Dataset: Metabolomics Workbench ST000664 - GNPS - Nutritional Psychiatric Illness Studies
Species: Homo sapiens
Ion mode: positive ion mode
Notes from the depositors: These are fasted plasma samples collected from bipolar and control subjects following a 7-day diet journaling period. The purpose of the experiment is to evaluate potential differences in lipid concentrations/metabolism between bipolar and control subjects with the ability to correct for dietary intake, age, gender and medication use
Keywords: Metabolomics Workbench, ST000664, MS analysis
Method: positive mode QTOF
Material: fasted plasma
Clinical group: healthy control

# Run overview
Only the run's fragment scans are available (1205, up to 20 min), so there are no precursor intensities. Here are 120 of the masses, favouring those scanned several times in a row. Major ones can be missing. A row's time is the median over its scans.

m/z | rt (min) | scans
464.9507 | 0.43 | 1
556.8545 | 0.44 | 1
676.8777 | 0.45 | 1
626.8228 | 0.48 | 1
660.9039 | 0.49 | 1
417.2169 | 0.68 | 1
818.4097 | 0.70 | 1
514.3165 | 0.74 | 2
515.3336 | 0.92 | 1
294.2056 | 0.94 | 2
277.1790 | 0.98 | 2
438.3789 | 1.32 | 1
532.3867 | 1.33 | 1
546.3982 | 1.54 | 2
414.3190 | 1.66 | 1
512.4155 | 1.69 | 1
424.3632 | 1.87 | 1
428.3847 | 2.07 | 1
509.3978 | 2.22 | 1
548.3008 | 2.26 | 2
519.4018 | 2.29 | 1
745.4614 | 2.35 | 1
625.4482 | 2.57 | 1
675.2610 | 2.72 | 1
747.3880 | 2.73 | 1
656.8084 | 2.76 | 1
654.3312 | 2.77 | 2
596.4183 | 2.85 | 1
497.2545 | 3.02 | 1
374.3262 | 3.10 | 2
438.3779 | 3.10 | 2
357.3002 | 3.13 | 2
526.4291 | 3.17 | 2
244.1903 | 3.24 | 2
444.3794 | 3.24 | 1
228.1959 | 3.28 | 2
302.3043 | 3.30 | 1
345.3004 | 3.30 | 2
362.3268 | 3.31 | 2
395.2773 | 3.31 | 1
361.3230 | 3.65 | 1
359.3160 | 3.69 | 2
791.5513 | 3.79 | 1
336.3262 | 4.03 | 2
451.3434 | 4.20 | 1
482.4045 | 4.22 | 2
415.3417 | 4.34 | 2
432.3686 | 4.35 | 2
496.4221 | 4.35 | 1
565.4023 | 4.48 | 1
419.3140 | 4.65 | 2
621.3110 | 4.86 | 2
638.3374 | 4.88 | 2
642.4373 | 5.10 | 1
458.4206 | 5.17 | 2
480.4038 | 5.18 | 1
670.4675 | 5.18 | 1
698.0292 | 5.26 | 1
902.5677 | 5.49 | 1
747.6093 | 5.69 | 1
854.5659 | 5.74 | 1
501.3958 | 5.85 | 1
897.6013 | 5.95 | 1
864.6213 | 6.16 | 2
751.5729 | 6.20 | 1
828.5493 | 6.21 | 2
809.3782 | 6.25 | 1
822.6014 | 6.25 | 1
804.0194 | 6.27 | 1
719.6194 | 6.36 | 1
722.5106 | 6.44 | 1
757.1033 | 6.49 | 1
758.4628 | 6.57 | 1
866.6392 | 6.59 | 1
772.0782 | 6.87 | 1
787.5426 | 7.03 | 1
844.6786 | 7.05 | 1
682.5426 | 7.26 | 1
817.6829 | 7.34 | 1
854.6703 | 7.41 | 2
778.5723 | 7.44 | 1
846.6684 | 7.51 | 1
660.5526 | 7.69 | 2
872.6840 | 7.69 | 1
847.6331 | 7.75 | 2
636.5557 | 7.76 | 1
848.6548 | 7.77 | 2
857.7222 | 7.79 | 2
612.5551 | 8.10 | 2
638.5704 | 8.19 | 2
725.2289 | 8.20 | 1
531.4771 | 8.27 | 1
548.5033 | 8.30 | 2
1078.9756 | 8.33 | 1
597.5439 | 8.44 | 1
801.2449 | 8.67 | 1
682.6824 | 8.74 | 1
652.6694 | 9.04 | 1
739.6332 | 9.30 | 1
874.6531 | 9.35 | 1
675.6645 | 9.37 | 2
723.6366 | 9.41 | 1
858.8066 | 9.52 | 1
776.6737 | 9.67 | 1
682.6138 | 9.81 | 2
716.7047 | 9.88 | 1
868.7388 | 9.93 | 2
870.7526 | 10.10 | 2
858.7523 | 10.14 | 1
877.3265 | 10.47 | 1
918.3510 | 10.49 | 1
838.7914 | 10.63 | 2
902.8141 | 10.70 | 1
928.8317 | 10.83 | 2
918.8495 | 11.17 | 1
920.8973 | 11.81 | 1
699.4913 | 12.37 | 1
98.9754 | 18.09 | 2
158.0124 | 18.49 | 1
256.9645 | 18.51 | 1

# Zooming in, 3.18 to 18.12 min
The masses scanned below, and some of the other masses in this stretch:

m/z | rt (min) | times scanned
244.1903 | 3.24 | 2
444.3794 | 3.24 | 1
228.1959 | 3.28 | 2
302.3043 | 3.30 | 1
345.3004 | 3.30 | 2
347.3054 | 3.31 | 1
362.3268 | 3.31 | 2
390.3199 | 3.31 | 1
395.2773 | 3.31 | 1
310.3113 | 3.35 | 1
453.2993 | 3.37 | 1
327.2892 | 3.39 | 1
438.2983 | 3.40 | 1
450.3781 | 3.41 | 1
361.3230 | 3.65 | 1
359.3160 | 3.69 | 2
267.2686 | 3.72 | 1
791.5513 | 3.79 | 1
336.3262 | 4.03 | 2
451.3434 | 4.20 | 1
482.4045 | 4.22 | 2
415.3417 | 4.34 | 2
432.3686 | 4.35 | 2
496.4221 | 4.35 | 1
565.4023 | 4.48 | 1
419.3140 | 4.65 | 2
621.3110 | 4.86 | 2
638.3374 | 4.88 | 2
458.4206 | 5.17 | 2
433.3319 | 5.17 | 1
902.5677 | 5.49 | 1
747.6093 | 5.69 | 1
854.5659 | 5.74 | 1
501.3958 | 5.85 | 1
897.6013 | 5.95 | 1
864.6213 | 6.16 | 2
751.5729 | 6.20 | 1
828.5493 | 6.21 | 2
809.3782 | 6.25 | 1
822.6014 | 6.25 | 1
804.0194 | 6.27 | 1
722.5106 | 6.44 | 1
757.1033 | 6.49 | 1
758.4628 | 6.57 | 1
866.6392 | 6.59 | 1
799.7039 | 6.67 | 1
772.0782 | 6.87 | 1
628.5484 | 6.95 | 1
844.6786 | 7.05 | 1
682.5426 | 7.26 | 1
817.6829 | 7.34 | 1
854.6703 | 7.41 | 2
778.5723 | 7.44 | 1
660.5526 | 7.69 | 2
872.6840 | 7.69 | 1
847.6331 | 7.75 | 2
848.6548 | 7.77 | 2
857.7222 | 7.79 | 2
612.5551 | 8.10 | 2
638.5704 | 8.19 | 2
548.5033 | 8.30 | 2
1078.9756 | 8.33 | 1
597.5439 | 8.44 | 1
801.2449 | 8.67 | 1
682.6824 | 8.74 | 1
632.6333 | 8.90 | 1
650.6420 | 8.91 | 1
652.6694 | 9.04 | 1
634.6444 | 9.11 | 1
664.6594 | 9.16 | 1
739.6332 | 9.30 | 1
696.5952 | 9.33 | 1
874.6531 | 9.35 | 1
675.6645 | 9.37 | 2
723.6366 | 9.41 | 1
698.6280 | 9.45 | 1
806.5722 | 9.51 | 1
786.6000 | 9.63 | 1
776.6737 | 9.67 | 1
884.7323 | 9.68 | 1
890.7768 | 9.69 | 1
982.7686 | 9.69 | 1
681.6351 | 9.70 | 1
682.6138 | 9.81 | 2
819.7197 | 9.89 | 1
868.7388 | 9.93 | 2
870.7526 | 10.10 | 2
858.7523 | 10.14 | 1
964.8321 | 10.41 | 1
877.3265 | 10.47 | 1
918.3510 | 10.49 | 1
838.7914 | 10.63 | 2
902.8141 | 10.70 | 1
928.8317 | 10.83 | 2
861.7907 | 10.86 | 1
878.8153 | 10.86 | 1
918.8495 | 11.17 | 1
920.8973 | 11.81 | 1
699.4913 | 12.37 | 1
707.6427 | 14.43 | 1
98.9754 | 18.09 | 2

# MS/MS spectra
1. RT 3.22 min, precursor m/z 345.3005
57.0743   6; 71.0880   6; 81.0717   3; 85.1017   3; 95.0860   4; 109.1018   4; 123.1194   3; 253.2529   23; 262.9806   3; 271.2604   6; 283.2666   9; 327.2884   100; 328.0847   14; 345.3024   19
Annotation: Tentatively the lipid MG 17:0 (C20H40O4, [M+H]+). A better scan would help confirm this. Estimated probability 0.58.
Assigned peaks:
  95.0860 = C7H11+
  109.1018 = C8H13+
  253.2529 = C17H33O+ (loss of C3H8O3)
  327.2884 = C20H39O3+ (loss of H2O)
  345.3024 = C20H41O4+ precursor

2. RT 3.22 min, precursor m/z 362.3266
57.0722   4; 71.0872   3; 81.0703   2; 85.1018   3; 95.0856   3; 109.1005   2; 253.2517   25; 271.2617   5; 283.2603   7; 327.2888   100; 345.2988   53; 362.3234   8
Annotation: Appears at about the same time as scan 1, and the two masses fit one molecule, C20H40O4, as [M+H]+ there and [M+NH4]+ here. Likely the lipid MG 17:0 (C20H40O4, [M+NH4]+). Estimated probability 0.83.
Assigned peaks:
  253.2517 = C17H33O+
  271.2617 = C17H35O2+ (loss of C3H9NO2)
  327.2888 = C20H39O3+ (loss of H2O + NH3)
  345.2988 = C20H41O4+ (loss of NH3)
  362.3234 = C20H44NO4+ precursor

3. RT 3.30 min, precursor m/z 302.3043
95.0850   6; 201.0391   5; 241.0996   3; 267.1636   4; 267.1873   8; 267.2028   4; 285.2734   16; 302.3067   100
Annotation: Tentative composition C18H40NO2+.

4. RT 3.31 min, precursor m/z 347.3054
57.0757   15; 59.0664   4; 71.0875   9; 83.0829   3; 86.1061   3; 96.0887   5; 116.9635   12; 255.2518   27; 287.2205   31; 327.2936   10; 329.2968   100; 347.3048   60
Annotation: [M+H]+ of C20H43O2P; a weak lead is didecylphosphinic acid, CCCCCCCCCCP(=O)(O)CCCCCCCCCC or something close to it. A better scan would help confirm this. Estimated probability 0.53.

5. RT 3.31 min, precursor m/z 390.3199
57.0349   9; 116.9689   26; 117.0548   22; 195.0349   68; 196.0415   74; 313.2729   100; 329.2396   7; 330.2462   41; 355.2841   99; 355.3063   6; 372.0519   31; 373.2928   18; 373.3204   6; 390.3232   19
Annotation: Ion C21H44NO5+, likely [M+NH4]+ of C21H40O5; structure open.

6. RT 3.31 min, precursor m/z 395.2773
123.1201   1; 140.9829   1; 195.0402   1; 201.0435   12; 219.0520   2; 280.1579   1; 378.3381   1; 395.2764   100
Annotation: Elutes with scan 5, and the two masses fit one molecule, C21H40O5, as [M+NH4]+ there and [M+Na]+ here. That would make the ion C21H40NaO5+.

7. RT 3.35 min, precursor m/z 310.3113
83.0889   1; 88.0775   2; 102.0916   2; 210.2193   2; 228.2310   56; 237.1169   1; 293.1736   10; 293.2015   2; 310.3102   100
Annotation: [M+H]+ of C20H39NO; a weak lead is N-cyclohexyltetradecanamide, CCCCCCCCCCCCCC(=O)NC1CCCCC1 or something close to it. Estimated probability 0.63.
Assigned peaks:
  228.2310 = C14H30NO+ (loss of C6H10)
  310.3102 = C20H40NO+ precursor

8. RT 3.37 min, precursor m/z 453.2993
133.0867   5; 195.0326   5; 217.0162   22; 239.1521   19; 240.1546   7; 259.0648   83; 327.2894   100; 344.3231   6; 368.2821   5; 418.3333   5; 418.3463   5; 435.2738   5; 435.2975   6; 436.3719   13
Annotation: Tentative composition C22H46O7P+. A better scan would help confirm this.

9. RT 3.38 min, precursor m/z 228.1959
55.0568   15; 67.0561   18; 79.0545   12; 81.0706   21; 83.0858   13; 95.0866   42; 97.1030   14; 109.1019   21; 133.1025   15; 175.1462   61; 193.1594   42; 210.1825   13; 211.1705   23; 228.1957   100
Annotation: The ion is C13H26NO2+. Estimated probability 1.00. Likely class: Fatty Acyls.
Assigned peaks:
  79.0545 = C6H7+
  81.0706 = C6H9+ (loss of C7H17NO2)
  83.0858 = C6H11+ (loss of C7H15NO2)
  95.0866 = C7H11+ (loss of C6H15NO2)
  109.1019 = C8H13+ (loss of C5H13NO2)
  193.1594 = C13H21O+ (loss of H2O + NH3)
  211.1705 = C13H23O2+ (loss of NH3)
  228.1957 = C13H26NO2+ precursor

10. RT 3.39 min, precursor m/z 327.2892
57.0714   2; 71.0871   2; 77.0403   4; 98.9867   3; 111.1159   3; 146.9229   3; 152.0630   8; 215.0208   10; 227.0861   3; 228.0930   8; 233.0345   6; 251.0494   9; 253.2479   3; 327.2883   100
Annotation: Tentative composition C20H39O3+. Another ion of the same compound would help confirm this.

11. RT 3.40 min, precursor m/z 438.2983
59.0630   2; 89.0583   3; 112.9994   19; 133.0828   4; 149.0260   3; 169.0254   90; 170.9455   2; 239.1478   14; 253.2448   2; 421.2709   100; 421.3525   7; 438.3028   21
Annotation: Tentative composition C21H45NO6P+. The call may need more than this one scan. Estimated probability 0.53.
Assigned peaks:
  112.9994 = CH6O4P+
  169.0254 = C4H10O5P+
  421.2709 = C21H42O6P+ (loss of NH3)
  438.3028 = C21H45NO6P+ precursor

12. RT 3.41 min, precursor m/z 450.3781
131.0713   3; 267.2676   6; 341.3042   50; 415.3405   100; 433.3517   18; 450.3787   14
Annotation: [M+NH4]+ of C24H48O6; a weak lead is 3-(2,3-Dihydroxypropoxy)-2-hydroxypropyl stearate, CCCCCCCCCCCCCCCCCC(=O)OCC(O)COCC(O)CO or something close to it. Estimated probability 0.65. Likely class: Glycerolipids.
Assigned peaks:
  341.3042 = C21H41O3+
  415.3405 = C24H47O5+ (loss of H2O + NH3)
  433.3517 = C24H49O6+ (loss of NH3)
  450.3787 = C24H52NO6+ precursor

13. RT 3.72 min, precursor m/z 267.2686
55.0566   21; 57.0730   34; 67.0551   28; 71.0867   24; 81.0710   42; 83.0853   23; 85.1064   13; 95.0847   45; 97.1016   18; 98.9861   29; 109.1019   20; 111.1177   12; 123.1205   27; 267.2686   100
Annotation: The ion is C18H35O+. Estimated probability 1.00. Likely class: Fatty Acyls. Possibly formed in the source.
Assigned peaks:
  67.0551 = C5H7+
  71.0867 = C5H11+ (loss of C13H24O)
  81.0710 = C6H9+ (loss of C12H26O)
  83.0853 = C6H11+ (loss of C12H24O)
  95.0847 = C7H11+ (loss of C11H24O)
  97.1016 = C7H13+ (loss of C11H22O)
  109.1019 = C8H13+ (loss of C10H22O)
  111.1177 = C8H15+ (loss of C10H20O)
  267.2686 = C18H35O+ precursor

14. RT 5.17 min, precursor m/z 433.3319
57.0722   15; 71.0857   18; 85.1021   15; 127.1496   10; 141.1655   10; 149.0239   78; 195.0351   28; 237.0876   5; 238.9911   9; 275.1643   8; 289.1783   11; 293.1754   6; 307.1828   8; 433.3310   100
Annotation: Ion C27H45O4+, likely [M+H]+ of C27H44O4; structure open. Estimated probability 0.96. Likely class: Benzene and substituted derivatives.
Assigned peaks:
  71.0857 = C5H11+
  85.1021 = C6H13+
  149.0239 = C8H5O3+
  275.1643 = C17H23O3+ (loss of C10H22O)
  289.1783 = C18H25O3+ (loss of C9H20O)
  293.1754 = C17H25O4+ (loss of C10H20)
  433.3310 = C27H45O4+ precursor
Possible structures for C27H44O4 [M+H]+ (probability):
  2-O-decyl 1-O-nonyl benzene-1,2-dicarboxylate, CCCCCCCCCCOC(=O)c1ccccc1C(=O)OCCCCCCCCC, p=7%
  C=CC(C)(C)OC(=O)C(C)C1CCC2C3C(O)CC4CC(O)CCC4(C)C3CCC12C, p=5%
  other, p=88%

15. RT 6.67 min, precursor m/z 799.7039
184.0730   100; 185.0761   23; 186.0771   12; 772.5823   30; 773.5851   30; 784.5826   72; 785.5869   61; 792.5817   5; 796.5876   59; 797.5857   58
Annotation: Likely the lipid SM 42:0;O2 (C47H97N2O6P, [M+H-H2O]+).

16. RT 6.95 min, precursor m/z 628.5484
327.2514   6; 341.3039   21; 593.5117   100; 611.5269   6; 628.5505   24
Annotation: Tentative composition C37H74NO6+.
Assigned peaks:
  327.2514 = C19H35O4+
  341.3039 = C21H41O3+
  593.5117 = C37H69O5+ (loss of H2O + NH3)
  611.5269 = C37H71O6+ (loss of NH3)
  628.5505 = C37H74NO6+ precursor

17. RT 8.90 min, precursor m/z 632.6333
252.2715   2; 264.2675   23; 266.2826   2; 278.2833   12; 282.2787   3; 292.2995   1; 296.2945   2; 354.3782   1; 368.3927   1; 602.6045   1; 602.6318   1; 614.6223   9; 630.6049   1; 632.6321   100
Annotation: The ion is C42H82NO2+. Estimated probability 1.00. Likely class: Sphingolipids.
Assigned peaks:
  264.2675 = C18H34N+
  266.2826 = C18H36N+
  278.2833 = C19H36N+
  282.2787 = C18H36NO+
  292.2995 = C20H38N+
  296.2945 = C19H38NO+
  614.6223 = C42H80NO+ (loss of H2O)
  632.6321 = C42H82NO2+ precursor

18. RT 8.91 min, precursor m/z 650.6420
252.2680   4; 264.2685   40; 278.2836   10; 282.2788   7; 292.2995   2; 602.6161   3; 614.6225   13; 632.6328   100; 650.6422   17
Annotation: Cer 18:1;O2/24:0, C42H83NO3, [M+H]+; ceramide by its class-specific fragments. Double-bond positions are not determined.
Assigned peaks:
  264.2685 = C18H34N+
  278.2836 = C19H36N+
  282.2788 = C18H36NO+
  614.6225 = C42H80NO+ (loss of 2 H2O)
  632.6328 = C42H82NO2+ (loss of H2O)
  650.6422 = C42H84NO3+ precursor

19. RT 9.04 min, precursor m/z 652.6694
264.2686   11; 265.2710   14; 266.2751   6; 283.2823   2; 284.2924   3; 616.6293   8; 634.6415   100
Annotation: Ranked ion formulas (unconfirmed): C46H86N+ 0.09.

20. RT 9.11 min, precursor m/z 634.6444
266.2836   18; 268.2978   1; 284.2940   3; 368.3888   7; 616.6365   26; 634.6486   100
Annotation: The ion is C42H84NO2+. Estimated probability 1.00.
Assigned peaks:
  266.2836 = C18H36N+
  284.2940 = C18H38NO+
  368.3888 = C24H50NO+
  616.6365 = C42H82NO+ (loss of H2O)
  634.6486 = C42H84NO2+ precursor

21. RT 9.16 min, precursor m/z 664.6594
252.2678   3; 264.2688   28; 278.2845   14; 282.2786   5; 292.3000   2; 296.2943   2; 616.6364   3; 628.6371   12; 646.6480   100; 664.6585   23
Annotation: Ion C43H86NO3+, likely [M+H]+ of C43H85NO3; structure open. Estimated probability 0.99. Likely class: Sphingolipids.
Assigned peaks:
  264.2688 = C18H34N+
  278.2845 = C19H36N+
  282.2786 = C18H36NO+
  628.6371 = C43H82NO+ (loss of 2 H2O)
  646.6480 = C43H84NO2+ (loss of H2O)
  664.6585 = C43H86NO3+ precursor

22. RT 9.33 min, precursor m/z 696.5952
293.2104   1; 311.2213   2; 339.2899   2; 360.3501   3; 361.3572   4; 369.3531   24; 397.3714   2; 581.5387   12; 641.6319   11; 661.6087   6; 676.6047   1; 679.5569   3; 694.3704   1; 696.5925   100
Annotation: The ion is C45H78NO4+. Estimated probability 0.90. Likely class: Steroids and steroid derivatives.
Assigned peaks:
  293.2104 = C18H29O3+
  311.2213 = C18H31O4+
  339.2899 = C21H39O3+
  360.3501 = C21H46NO3+
  369.3531 = C27H45+
  696.5925 = C45H78NO4+ precursor

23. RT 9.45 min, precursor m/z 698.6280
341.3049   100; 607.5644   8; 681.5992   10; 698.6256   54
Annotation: The ion is C42H84NO6+. Estimated probability 0.95. Likely class: Glycerolipids.
Assigned peaks:
  341.3049 = C21H41O3+
  607.5644 = C39H75O4+ (loss of C3H9NO2)
  681.5992 = C42H81O6+ (loss of NH3)
  698.6256 = C42H84NO6+ precursor

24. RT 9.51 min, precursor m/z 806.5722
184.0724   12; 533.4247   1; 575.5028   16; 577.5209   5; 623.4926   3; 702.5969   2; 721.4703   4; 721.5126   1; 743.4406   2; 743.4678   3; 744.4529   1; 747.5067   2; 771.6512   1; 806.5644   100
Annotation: Level 3: PC 38:6 | C46H80NO8P | [M+H]+.
Assigned peaks:
  184.0724 = C5H15NO4P+
  575.5028 = C37H67O4+
  577.5209 = C37H69O4+
  721.4703 = C40H68NO8P+•
  721.5126 = C42H74O7P+ (loss of C4H7NO)
  806.5644 = C46H81NO8P+ precursor

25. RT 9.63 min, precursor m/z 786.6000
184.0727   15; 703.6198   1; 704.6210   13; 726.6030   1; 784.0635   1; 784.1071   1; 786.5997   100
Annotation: [M+H]+ of PC 36:2, C44H84NO8P (rule-based lipid annotation). Sum composition; the individual chains are not resolved.
Assigned peaks:
  184.0727 = C5H15NO4P+
  704.6210 = C44H82NO5+ (loss of H3O3P)
  786.5997 = C44H85NO8P+ precursor

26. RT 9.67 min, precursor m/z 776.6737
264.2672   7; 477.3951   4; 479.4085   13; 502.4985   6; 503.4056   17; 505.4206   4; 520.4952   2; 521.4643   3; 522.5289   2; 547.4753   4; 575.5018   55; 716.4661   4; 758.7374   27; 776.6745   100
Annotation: [M+NH4]+ of TG 45:3, C48H86O6 (rule-based lipid annotation). Only the total of carbons and double bonds is known.
Assigned peaks:
  264.2672 = C18H34N+
  477.3951 = C30H53O4+
  479.4085 = C30H55O4+
  502.4985 = C34H64NO+
  547.4753 = C35H63O4+
  575.5018 = C37H67O4+
  776.6745 = C48H90NO6+ precursor

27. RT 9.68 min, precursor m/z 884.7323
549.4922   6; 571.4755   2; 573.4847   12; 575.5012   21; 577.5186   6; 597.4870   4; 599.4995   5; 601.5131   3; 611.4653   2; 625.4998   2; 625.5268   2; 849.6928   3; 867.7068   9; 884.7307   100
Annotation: The ion is C55H98NO7+. Estimated probability 0.99. Likely class: Glycerolipids.
Assigned peaks:
  571.4755 = C37H63O4+
  573.4847 = C37H65O4+
  575.5012 = C37H67O4+
  577.5186 = C37H69O4+
  597.4870 = C39H65O4+
  599.4995 = C39H67O4+
  611.4653 = C39H63O5+
  625.4998 = C37H69O7+
  849.6928 = C55H93O6+ (loss of H2O + NH3)
  867.7068 = C55H95O7+ (loss of NH3)
  884.7307 = C55H98NO7+ precursor

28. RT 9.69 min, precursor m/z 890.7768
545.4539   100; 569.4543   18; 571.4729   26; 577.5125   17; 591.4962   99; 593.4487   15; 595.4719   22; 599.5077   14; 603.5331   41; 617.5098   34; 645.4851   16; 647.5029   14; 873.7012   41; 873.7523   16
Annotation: Ion C55H104NO7+, likely [M+NH4]+ of C55H100O7; structure open. Estimated probability 0.94. Likely class: Glycerolipids.
Assigned peaks:
  545.4539 = C35H61O4+
  591.4962 = C37H67O5+
  603.5331 = C39H71O4+
  617.5098 = C39H69O5+
  873.7523 = C55H101O7+ (loss of NH3)

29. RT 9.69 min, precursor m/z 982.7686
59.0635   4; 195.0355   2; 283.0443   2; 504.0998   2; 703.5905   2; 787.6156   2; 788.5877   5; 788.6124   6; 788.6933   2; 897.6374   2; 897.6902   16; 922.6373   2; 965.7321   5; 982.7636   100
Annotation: Tentatively the lipid PS O-50:5 (C56H102NO9P, [M+NH4]+). The selected precursor is its M+1 isotope peak. Estimated probability 0.66.

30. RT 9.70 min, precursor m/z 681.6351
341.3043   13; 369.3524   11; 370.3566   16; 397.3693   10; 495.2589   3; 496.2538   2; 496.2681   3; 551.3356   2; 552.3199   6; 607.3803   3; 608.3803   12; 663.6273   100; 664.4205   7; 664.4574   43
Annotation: Tentative composition C43H85O5+.
Assigned peaks:
  341.3043 = C21H41O3+
  369.3524 = C27H45+
  397.3693 = C25H49O3+
  663.6273 = C43H83O4+ (loss of H2O)

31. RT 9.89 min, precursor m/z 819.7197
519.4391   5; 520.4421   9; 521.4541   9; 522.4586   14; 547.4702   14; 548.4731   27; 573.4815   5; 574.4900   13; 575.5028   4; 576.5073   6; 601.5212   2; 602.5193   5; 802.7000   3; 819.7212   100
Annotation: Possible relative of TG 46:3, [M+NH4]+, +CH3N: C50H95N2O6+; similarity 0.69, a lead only.

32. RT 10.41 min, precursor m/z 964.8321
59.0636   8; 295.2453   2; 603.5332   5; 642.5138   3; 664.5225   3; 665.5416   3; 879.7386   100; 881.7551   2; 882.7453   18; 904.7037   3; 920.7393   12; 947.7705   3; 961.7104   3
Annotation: Tentative composition C62H110NO6+.
Assigned peaks:
  603.5332 = C39H71O4+
  879.7386 = C57H99O6+ (loss of C5H11N)
  882.7453 = C60H98O4+•

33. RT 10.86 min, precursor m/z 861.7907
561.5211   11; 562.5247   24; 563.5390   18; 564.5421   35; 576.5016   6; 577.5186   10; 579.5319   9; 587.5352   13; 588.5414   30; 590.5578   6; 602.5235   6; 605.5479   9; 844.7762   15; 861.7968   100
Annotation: Tentative composition C55H105O6+. Another ion of the same compound would help confirm this.

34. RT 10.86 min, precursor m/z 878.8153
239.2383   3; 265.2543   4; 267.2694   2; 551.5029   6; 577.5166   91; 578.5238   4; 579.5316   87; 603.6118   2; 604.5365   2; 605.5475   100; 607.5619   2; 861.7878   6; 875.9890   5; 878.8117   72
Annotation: [M+NH4]+ of TG 52:1, C55H104O6 (rule-based lipid annotation). Sum composition; the individual chains are not resolved.
Assigned peaks:
  551.5029 = C35H67O4+
  577.5166 = C37H69O4+
  579.5316 = C37H71O4+
  605.5475 = C39H73O4+
  861.7878 = C55H105O6+ (loss of NH3)
  878.8117 = C55H108NO6+ precursor

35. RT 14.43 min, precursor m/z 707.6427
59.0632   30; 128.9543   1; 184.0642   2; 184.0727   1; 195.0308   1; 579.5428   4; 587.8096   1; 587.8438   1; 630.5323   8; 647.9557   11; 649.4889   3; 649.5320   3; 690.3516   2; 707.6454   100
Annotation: Tentative composition C47H83N2O2+. Another ion of the same compound would help confirm this.

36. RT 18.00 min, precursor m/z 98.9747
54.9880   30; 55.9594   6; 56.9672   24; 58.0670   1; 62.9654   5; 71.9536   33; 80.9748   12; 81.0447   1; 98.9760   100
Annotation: Likely inorganic or metal-containing ion. Estimated probability 0.80.

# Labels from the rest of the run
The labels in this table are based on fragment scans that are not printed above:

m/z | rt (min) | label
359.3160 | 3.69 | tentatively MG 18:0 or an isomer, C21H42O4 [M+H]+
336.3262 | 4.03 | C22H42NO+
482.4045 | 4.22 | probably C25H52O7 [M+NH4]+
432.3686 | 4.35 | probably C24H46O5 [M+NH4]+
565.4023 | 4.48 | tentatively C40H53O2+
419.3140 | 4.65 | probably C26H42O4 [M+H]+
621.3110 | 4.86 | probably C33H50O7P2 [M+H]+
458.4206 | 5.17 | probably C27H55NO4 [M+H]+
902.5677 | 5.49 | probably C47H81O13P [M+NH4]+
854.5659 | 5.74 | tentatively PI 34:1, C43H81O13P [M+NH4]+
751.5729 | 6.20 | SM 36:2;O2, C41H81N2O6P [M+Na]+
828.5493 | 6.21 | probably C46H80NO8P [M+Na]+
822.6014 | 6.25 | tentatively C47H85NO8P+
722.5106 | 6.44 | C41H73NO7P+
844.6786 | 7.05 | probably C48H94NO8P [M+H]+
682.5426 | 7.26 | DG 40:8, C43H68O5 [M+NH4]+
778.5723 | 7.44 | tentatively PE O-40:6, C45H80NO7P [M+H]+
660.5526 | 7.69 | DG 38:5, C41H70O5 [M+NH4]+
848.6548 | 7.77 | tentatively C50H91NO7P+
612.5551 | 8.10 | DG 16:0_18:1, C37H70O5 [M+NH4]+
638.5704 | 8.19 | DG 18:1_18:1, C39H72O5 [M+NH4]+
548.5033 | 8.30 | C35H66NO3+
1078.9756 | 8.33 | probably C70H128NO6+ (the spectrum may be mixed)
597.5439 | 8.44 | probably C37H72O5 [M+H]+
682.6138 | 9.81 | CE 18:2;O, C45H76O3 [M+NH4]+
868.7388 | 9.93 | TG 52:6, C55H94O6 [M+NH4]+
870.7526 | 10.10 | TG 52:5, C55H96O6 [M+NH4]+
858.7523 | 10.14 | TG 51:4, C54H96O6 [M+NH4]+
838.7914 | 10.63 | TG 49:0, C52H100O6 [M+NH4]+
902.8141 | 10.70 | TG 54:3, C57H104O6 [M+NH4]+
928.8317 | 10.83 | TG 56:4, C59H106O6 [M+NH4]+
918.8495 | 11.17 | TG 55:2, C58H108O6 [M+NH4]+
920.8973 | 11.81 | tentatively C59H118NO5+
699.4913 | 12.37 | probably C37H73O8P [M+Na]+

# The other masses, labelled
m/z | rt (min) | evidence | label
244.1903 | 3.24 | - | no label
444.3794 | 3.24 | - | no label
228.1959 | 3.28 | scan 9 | C13H26NO2+
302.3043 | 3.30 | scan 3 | tentatively C18H40NO2+
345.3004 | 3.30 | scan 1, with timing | probably [M+H]+ of the molecule that gives 362.3268 (likely MG 17:0)
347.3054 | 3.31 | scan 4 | tentatively didecylphosphinic acid or an isomer, C20H43O2P [M+H]+, usually a lab contaminant
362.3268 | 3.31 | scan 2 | likely MG 17:0, C20H40O4 [M+NH4]+
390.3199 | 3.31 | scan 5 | probably C21H40O5 [M+NH4]+
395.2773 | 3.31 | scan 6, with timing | probably [M+Na]+ of the molecule that gives 390.3199 (C21H40O5)
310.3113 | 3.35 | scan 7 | tentatively N-cyclohexyltetradecanamide or an isomer, C20H39NO [M+H]+, usually a lab contaminant
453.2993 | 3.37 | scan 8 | tentatively C22H46O7P+
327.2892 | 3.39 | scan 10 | tentatively C20H39O3+
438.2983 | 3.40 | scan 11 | tentatively C21H45NO6P+
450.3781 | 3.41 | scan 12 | tentatively 3-(2,3-Dihydroxypropoxy)-2-hydroxypropyl stearate or an isomer, C24H48O6 [M+NH4]+, usually a lab contaminant
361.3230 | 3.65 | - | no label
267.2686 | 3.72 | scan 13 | C18H35O+
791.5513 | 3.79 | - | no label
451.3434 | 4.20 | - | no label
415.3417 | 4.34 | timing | probably [M+H]+ of the molecule that gives 432.3686 (C24H46O5)
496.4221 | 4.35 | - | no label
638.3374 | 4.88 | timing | probably [M+NH4]+ of the molecule that gives 621.3110 (C33H50O7P2)
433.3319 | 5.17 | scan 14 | probably C27H44O4 [M+H]+
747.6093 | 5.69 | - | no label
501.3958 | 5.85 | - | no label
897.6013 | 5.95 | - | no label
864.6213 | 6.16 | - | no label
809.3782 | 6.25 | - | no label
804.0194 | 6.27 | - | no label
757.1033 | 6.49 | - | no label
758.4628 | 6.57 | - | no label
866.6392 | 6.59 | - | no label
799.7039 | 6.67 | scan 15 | likely SM 42:0;O2, C47H97N2O6P [M+H-H2O]+
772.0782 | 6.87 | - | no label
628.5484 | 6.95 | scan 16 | tentatively C37H74NO6+
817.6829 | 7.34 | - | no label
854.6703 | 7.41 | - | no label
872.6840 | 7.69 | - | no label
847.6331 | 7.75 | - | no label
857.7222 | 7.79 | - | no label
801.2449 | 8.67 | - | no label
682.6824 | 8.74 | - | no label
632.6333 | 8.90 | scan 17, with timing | probably [M+H-H2O]+ of the molecule that gives 650.6420 (Cer 18:1;O2/24:0)
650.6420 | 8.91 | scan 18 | Cer 18:1;O2/24:0, C42H83NO3 [M+H]+
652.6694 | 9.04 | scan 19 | no label
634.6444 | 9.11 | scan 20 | C42H84NO2+
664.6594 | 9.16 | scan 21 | probably C43H85NO3 [M+H]+
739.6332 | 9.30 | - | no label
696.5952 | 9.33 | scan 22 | C45H78NO4+
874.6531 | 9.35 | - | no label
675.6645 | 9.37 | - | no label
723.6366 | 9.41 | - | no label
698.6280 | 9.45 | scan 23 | C42H84NO6+
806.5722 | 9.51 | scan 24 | PC 38:6, C46H80NO8P [M+H]+
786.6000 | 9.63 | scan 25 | PC 36:2, C44H84NO8P [M+H]+
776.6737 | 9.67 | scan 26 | TG 45:3, C48H86O6 [M+NH4]+
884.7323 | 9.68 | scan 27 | C55H98NO7+
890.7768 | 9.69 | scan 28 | probably C55H100O7 [M+NH4]+
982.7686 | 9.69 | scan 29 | perhaps an isotope peak of C56H106N2O9P+
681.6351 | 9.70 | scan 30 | tentatively C43H85O5+
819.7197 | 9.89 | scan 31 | no label
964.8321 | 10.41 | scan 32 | tentatively C62H110NO6+
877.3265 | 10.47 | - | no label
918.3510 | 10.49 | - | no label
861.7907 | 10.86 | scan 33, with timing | probably [M+H]+ of the molecule that gives 878.8153 (TG 52:1)
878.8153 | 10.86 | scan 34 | TG 52:1, C55H104O6 [M+NH4]+
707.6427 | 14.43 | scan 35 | tentatively C47H83N2O2+
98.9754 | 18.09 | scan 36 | probably an inorganic or metal-containing ion

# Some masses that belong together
- At 3.31 min, 2 masses probably come from one molecule, likely MG 17:0 (C20H40O4): 362.3268 [M+NH4]+ and 345.3004 [M+H]+.
- At 3.31 min, 2 masses probably come from one molecule, C21H40O5: 390.3199 [M+NH4]+ and 395.2773 [M+Na]+.
- At 4.35 min, 2 masses probably come from one molecule, C24H46O5: 432.3686 [M+NH4]+ and 415.3417 [M+H]+.
- At 4.86 min, 2 masses probably come from one molecule, C33H50O7P2: 621.3110 [M+H]+ and 638.3374 [M+NH4]+.
- At 8.91 min, 2 masses probably come from one molecule, Cer 18:1;O2/24:0 (C42H83NO3): 650.6420 [M+H]+ and 632.6333 [M+H-H2O]+.
- At 10.86 min, 2 masses probably come from one molecule, TG 52:1 (C55H104O6): 878.8153 [M+NH4]+ and 861.7907 [M+H]+.